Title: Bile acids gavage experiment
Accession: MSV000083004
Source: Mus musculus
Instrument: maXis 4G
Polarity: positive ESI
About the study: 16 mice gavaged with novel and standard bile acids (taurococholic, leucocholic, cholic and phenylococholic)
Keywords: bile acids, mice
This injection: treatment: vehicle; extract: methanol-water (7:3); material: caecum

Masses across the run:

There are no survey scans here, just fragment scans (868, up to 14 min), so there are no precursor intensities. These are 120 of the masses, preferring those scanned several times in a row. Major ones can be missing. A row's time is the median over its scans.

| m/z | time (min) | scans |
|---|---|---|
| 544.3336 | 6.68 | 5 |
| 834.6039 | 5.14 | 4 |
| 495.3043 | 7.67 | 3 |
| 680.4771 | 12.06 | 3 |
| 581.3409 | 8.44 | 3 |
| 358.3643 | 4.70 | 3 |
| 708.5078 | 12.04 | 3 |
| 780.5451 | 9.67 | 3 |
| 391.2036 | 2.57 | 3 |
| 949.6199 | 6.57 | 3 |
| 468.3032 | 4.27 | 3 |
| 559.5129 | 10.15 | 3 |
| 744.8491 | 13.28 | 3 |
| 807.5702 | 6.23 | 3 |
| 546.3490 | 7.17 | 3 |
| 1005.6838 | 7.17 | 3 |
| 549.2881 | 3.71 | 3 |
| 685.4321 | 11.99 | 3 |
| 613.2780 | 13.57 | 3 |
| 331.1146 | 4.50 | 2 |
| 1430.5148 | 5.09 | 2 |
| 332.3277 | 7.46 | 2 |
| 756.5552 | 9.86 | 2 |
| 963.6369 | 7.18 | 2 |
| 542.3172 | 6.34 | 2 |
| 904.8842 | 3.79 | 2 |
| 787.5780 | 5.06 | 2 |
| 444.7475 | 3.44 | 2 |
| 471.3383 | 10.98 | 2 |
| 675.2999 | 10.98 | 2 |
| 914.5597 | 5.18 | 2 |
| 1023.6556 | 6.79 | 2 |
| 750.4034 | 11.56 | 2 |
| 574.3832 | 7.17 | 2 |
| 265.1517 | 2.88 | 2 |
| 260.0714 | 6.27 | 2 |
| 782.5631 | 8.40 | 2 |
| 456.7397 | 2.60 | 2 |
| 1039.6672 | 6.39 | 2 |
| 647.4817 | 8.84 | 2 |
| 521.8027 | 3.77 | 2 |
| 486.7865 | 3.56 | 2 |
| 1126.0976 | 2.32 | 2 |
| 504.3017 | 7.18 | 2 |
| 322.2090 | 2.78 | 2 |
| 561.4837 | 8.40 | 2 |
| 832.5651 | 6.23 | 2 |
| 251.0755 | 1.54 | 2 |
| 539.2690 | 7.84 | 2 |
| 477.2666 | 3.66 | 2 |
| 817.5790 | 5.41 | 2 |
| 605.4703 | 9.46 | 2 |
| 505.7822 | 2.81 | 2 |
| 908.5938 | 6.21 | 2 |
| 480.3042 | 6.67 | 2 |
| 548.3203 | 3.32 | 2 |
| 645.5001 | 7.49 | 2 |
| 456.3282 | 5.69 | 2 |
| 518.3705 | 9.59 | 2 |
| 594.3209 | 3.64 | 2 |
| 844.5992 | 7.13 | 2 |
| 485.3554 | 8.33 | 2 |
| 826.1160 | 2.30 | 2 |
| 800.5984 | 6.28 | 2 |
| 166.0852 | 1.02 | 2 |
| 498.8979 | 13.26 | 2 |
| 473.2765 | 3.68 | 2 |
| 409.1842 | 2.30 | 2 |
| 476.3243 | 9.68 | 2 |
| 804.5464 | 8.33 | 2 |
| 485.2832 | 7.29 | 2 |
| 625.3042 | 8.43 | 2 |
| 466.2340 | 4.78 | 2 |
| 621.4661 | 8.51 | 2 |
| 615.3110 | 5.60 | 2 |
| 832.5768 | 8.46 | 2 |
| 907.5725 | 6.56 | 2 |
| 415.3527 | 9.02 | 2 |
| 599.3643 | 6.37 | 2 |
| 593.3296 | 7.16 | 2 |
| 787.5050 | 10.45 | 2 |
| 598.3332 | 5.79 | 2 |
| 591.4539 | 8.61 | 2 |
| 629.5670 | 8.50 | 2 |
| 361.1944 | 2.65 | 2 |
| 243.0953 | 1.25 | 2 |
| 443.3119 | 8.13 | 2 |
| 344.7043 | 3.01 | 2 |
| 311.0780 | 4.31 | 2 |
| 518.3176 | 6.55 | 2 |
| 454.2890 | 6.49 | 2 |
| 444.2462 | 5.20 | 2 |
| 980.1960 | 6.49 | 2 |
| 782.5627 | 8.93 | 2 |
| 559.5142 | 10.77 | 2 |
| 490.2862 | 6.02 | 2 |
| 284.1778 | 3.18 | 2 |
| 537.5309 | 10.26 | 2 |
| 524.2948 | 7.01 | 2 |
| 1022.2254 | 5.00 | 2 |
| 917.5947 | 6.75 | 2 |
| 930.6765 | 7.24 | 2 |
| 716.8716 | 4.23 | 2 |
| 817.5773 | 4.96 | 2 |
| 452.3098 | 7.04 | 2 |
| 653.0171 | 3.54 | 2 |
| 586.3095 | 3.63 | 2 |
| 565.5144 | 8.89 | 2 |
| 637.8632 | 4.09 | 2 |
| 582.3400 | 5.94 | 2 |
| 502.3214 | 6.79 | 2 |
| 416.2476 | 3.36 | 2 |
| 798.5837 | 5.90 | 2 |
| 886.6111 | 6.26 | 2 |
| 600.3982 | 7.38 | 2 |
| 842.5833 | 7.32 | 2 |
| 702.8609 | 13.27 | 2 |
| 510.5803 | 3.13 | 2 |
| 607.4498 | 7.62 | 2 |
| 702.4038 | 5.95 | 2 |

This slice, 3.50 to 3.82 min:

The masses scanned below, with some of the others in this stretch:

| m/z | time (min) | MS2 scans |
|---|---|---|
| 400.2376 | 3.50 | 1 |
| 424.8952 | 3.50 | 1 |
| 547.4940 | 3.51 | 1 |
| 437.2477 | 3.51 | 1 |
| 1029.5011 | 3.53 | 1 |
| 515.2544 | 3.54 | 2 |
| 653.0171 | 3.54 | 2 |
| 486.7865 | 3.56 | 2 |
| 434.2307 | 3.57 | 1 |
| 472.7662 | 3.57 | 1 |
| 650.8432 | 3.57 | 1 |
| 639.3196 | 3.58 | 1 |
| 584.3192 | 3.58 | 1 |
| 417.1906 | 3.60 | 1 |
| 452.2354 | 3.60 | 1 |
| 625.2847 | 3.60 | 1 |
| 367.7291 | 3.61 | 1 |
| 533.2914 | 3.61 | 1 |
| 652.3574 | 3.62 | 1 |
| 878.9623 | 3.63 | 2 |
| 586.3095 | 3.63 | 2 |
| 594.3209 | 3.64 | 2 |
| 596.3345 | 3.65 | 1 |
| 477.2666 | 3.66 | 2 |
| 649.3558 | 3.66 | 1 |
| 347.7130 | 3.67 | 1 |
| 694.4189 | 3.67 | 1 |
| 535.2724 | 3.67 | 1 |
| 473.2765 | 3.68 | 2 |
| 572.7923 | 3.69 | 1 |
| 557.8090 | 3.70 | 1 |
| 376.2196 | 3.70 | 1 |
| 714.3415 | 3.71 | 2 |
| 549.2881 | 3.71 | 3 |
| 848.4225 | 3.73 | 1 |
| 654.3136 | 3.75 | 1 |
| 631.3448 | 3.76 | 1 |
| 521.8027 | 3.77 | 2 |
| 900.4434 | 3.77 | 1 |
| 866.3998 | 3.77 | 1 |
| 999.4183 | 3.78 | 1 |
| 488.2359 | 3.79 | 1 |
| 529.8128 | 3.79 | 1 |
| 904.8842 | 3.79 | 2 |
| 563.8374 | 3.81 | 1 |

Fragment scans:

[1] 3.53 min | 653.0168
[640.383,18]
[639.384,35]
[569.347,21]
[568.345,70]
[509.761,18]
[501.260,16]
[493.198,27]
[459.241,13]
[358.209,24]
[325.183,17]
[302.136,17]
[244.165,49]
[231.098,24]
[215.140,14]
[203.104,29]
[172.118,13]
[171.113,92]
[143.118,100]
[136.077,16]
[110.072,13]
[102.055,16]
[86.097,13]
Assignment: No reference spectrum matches. No formula scored well. Small ions: 143.118 C7H15N2O+, 102.055 C4H8NO2+, 86.097 C5H12N+.

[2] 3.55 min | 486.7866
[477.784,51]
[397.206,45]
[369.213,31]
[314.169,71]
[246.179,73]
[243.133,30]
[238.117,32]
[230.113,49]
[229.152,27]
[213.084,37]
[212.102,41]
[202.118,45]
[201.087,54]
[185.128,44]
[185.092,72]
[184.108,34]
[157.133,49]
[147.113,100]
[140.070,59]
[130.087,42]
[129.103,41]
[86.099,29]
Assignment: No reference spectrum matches. No formula scored well. Small ions: 147.113 C6H15N2O2+, 130.087 C6H12NO2+, 129.103 C6H13N2O+.

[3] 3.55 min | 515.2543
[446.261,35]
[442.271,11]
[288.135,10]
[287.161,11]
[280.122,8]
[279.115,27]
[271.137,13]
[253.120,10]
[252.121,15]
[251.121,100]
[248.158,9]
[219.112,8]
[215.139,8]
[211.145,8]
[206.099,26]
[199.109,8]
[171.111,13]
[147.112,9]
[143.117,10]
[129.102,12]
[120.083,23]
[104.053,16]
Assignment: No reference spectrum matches. No formula scored well. Small ions: 147.112 C6H15N2O2+.

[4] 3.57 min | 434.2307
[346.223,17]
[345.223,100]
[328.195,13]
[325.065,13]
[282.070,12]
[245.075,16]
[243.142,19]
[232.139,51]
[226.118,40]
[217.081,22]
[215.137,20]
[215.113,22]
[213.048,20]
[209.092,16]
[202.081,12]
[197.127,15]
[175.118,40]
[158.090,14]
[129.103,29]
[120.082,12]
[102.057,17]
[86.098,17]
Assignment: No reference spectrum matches. No formula scored well. Small ions: 129.103 C6H13N2O+.

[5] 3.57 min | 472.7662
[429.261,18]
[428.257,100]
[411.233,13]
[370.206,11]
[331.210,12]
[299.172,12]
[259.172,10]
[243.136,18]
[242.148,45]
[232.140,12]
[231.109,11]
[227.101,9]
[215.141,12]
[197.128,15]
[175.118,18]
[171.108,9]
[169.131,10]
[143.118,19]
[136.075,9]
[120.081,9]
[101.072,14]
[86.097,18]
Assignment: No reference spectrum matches. No formula scored well. Small ions: 143.118 C7H15N2O+, 120.081 C8H10N+, 101.072 C4H9N2O+, 86.097 C5H12N+.

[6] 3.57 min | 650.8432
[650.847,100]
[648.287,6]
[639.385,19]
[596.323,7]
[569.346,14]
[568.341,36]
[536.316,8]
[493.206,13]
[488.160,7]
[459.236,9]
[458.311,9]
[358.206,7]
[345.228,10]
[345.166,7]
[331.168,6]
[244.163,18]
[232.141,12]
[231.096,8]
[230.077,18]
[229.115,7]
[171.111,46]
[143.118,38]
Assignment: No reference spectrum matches. No formula scored well. Small ions: 143.118 C7H15N2O+.

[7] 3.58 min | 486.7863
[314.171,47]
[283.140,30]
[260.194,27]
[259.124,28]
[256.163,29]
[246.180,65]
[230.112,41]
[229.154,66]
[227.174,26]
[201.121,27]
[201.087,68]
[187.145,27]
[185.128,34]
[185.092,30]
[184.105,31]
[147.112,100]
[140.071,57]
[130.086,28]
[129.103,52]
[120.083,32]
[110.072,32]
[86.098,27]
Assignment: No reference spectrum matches. No formula scored well. Small ions: 147.112 C6H15N2O2+, 140.071 C7H10NO2+, 129.103 C6H13N2O+.

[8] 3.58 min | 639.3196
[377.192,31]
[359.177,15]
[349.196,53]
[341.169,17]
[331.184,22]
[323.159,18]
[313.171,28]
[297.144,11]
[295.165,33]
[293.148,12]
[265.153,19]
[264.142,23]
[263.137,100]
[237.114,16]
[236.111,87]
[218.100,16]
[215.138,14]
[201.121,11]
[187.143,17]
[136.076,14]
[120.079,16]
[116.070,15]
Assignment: Ion C30H47N4O11+, likely [M+H]+ of C30H46N4O11; structure open. Likely class: Carboxylic acids and derivatives.
Ranked candidates for C30H46N4O11 [M+H]+: CC(C)CC(NC(=O)C(NCC(=O)C(O)C(O)C(O)CO)C(C)O)C(=O)NC(Cc1ccccc1)C(=O)N1CCCC1C(=O)O (in silico) (9%); CCC(C)C(NC(=O)C(NCC(=O)C(O)C(O)C(O)CO)C(C)O)C(=O)NC(Cc1ccccc1)C(=O)N1CCCC1C(=O)O (in silico) (9%); not listed (82%)
Fragment ions: m/z 377.192 C16H29N2O8+; m/z 359.177 C11H27N4O9+; m/z 331.184 C10H27N4O8+; m/z 323.159 C16H23N2O5+; m/z 297.144 C14H21N2O5+; m/z 295.165 C15H23N2O4+; m/z 293.148 C15H21N2O4+; m/z 215.138 C10H19N2O3+; m/z 187.143 C9H19N2O2+; m/z 136.076 C8H10NO+; m/z 116.070 C5H10NO2+

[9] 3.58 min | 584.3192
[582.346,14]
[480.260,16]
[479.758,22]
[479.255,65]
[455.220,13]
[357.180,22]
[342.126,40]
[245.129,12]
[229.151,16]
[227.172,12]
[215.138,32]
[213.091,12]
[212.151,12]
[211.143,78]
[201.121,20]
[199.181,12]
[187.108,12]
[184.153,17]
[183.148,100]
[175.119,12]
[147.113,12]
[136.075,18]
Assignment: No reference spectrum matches. No formula scored well. Small ions: 147.113 C6H15N2O2+.

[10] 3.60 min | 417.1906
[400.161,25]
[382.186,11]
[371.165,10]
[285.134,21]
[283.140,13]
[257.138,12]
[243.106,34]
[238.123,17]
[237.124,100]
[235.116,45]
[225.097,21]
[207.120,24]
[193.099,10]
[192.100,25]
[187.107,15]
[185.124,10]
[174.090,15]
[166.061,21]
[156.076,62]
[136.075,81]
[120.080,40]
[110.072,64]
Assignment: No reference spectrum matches. Formula candidates: C21H29N4O3S+ 0.19. Small ions: 156.076 C6H10N3O2+, 120.080 C8H10N+.

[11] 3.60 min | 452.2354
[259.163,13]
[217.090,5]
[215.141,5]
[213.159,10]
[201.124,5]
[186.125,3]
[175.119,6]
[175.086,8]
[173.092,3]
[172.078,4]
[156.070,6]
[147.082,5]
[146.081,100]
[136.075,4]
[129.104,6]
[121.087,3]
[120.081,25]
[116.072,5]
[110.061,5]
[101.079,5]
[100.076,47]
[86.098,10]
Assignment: Tentative composition C22H34N3O7+. This scan alone may not settle the call.
Fragment ions: m/z 201.124 C9H17N2O3+; m/z 175.086 C10H11N2O+; m/z 146.081 C6H12NO3+; m/z 136.075 C8H10NO+; m/z 120.081 C8H10N+; m/z 110.061 C6H8NO+; m/z 100.076 C5H10NO+

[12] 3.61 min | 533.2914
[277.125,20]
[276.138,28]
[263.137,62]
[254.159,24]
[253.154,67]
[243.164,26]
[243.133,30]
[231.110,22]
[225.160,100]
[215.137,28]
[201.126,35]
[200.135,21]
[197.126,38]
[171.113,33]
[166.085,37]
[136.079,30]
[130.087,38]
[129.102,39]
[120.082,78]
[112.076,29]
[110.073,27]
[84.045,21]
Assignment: Ion C27H41N4O7+, likely [M+H]+ of C27H40N4O7; structure open. This scan alone may not settle the call.
Fragment ions: m/z 276.138 C19H18NO+; m/z 253.154 C13H21N2O3+; m/z 243.133 C11H19N2O4+; m/z 225.160 C12H21N2O2+; m/z 201.126 C12H15N3+•; m/z 171.113 C8H15N2O2+; m/z 166.085 C7H10N4O+•; m/z 130.087 C6H12NO2+; m/z 129.102 C6H13N2O+; m/z 112.076 C6H10NO+; m/z 84.045 C4H6NO+

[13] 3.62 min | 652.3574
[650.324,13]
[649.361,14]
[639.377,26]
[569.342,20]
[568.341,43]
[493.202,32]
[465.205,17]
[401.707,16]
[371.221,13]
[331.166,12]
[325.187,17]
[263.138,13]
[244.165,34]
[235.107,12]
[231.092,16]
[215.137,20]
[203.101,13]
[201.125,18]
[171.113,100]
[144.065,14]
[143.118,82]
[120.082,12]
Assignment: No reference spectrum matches. No formula scored well. Small ions: 144.065 C6H10NO3+, 143.118 C7H15N2O+.

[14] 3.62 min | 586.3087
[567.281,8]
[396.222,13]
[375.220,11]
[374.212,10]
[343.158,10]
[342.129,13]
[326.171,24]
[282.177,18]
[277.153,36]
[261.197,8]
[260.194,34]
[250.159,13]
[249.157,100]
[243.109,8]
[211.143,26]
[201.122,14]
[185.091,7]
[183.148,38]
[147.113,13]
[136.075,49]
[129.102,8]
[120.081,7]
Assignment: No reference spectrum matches. No formula scored well. Small ions: 120.081 C8H10N+.

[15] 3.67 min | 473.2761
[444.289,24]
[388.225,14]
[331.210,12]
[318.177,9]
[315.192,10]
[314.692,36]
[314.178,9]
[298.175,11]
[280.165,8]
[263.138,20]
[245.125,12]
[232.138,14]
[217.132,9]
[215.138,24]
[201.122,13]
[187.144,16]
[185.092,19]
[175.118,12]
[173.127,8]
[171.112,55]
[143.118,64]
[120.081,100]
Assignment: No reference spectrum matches. No formula scored well. Small ions: 143.118 C7H15N2O+, 120.081 C8H10N+.

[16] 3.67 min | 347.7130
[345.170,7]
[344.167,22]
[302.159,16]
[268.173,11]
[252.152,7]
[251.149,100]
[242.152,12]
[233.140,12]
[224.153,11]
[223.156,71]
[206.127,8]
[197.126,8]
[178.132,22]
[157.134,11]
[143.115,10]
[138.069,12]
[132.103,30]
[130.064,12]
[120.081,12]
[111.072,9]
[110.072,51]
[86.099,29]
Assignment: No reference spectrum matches. No formula scored well. Small ions: 120.081 C8H10N+.

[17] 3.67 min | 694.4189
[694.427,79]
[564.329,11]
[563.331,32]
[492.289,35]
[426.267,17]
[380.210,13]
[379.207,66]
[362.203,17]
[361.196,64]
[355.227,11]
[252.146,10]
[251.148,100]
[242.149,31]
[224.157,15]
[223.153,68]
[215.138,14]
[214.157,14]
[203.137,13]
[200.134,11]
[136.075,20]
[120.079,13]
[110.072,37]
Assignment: Ion C32H56N9O8+, likely [M+H]+ of C32H55N9O8; structure open.
Fragment ions: m/z 694.427 precursor; m/z 492.289 C18H38N9O7+; m/z 426.267 C15H36N7O7+; m/z 355.227 C23H31O3+; m/z 252.146 C11H18N5O2+; m/z 251.148 C11H23O6+; m/z 223.153 C10H23O5+; m/z 136.075 C6H8N4+•; m/z 110.072 C5H8N3+

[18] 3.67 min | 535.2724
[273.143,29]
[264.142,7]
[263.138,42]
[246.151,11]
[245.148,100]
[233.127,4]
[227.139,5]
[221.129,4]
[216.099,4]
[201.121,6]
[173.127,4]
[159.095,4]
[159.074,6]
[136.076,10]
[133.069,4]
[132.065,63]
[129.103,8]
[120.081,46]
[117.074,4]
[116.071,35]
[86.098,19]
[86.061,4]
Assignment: Tentative composition C26H39N4O8+.
Fragment ions: m/z 263.138 C14H19N2O3+; m/z 227.139 C11H19N2O3+; m/z 221.129 C12H17N2O2+; m/z 136.076 C8H10NO+; m/z 132.065 C5H10NO3+; m/z 129.103 C6H13N2O+; m/z 120.081 C8H10N+; m/z 116.071 C5H10NO2+

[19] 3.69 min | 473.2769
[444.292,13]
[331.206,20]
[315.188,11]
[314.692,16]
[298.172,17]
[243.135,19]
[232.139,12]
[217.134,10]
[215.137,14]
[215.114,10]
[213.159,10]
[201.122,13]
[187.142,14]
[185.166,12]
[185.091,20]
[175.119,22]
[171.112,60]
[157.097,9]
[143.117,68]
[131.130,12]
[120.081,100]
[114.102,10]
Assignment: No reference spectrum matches. No formula scored well. Small ions: 120.081 C8H10N+, 114.102 C5H12N3+.

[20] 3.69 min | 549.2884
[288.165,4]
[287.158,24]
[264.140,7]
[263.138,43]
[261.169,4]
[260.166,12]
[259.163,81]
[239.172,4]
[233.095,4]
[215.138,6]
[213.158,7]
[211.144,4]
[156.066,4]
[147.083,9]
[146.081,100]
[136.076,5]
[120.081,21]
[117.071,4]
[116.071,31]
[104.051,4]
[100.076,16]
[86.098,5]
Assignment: Tentative composition C27H41N4O8+.
Fragment ions: m/z 263.138 C14H19N2O3+; m/z 239.172 C8H23N4O4+; m/z 215.138 C10H19N2O3+; m/z 146.081 C6H12NO3+; m/z 136.076 C8H10NO+; m/z 120.081 C8H10N+; m/z 116.071 C5H10NO2+; m/z 100.076 C5H10NO+

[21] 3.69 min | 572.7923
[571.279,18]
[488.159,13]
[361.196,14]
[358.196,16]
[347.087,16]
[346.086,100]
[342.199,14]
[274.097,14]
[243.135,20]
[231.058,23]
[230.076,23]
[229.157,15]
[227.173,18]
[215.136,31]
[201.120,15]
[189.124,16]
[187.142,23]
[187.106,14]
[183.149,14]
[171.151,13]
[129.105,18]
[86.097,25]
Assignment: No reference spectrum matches. No formula scored well. Small ions: 86.097 C5H12N+.

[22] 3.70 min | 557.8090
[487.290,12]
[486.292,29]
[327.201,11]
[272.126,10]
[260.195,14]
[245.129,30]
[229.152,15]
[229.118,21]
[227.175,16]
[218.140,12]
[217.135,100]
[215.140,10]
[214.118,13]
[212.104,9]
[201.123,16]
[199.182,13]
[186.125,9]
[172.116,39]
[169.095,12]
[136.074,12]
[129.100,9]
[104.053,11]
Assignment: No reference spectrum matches. No formula scored well.

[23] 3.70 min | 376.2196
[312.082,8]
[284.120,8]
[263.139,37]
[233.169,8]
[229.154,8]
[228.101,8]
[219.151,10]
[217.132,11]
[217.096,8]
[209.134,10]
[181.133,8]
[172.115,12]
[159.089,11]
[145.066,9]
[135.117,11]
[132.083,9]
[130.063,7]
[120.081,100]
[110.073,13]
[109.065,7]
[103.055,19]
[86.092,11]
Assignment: Ion C20H30N3O4+, likely [M+H]+ of C20H29N3O4; structure open.
Ranked candidates for C20H29N3O4 [M+H]+: Phe-Pro-Ile, CCC(C)C(NC(=O)C1CCCN1C(=O)C(N)Cc1ccccc1)C(=O)O (16%); Leu-Phe-Pro, CC(C)CC(N)C(=O)NC(Cc1ccccc1)C(=O)N1CCCC1C(=O)O (12%); Ile-Phe-Pro, CCC(C)C(N)C(=O)NC(Cc1ccccc1)C(=O)N1CCCC1C(=O)O (5%); not listed (67%)
Fragment ions: m/z 263.139 C14H19N2O3+; m/z 229.154 C11H21N2O3+; m/z 228.101 C14H14NO2+; m/z 217.096 C12H13N2O2+; m/z 181.133 C10H17N2O+; m/z 135.117 C10H15+; m/z 120.081 C8H10N+; m/z 109.065 C7H9O+; m/z 103.055 C8H7+

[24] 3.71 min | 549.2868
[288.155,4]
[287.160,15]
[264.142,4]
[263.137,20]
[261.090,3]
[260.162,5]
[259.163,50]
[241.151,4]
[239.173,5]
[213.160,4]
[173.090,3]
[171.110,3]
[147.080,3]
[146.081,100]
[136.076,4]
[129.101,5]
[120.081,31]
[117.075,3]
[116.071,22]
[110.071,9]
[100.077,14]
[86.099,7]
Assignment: Tentative composition C27H41N4O8+.
Fragment ions: m/z 288.155 C12H22N3O5+; m/z 287.160 C13H23N2O5+; m/z 241.151 C7H21N4O5+; m/z 213.160 C11H21N2O2+; m/z 146.081 C6H12NO3+; m/z 136.076 C8H10NO+; m/z 120.081 C8H10N+; m/z 116.071 C5H10NO2+; m/z 110.071 C5H8N3+; m/z 100.077 C5H10NO+

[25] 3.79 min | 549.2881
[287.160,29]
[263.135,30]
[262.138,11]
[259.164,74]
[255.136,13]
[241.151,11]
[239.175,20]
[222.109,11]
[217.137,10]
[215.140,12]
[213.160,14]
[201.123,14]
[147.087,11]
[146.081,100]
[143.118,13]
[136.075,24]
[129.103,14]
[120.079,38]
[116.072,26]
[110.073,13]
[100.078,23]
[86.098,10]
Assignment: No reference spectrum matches. No formula scored well. Small ions: 146.081 C6H12NO3+, 143.118 C7H15N2O+, 129.103 C6H13N2O+.

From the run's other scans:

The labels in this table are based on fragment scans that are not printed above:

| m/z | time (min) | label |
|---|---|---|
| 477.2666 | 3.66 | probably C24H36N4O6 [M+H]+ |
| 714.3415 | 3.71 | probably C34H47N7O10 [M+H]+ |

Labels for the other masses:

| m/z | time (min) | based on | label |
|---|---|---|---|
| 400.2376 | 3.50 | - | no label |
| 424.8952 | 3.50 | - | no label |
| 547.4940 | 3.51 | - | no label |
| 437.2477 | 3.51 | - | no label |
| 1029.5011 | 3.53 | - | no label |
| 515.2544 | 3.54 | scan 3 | no label |
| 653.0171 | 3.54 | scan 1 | no label |
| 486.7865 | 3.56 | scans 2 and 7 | no label |
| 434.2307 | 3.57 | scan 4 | no label |
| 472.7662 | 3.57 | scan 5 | no label |
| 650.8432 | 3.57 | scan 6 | no label |
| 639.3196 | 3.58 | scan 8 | probably C30H46N4O11 [M+H]+ |
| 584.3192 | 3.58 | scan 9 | no label |
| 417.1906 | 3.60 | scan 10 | no label |
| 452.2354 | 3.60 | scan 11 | tentatively C22H34N3O7+ |
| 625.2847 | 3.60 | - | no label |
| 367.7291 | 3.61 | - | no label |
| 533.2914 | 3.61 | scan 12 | probably C27H40N4O7 [M+H]+ |
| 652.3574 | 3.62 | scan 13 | no label |
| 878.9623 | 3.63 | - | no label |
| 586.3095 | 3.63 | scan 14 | no label |
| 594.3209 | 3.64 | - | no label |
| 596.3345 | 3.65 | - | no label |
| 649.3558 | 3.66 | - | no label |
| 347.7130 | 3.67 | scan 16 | no label |
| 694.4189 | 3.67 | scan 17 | probably C32H55N9O8 [M+H]+ |
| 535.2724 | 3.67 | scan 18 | tentatively C26H39N4O8+ |
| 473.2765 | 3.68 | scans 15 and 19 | no label |
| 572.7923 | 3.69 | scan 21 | no label |
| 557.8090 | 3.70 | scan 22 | no label |
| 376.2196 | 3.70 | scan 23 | probably C20H29N3O4 [M+H]+ |
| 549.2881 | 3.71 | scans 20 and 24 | tentatively C27H41N4O8+ |
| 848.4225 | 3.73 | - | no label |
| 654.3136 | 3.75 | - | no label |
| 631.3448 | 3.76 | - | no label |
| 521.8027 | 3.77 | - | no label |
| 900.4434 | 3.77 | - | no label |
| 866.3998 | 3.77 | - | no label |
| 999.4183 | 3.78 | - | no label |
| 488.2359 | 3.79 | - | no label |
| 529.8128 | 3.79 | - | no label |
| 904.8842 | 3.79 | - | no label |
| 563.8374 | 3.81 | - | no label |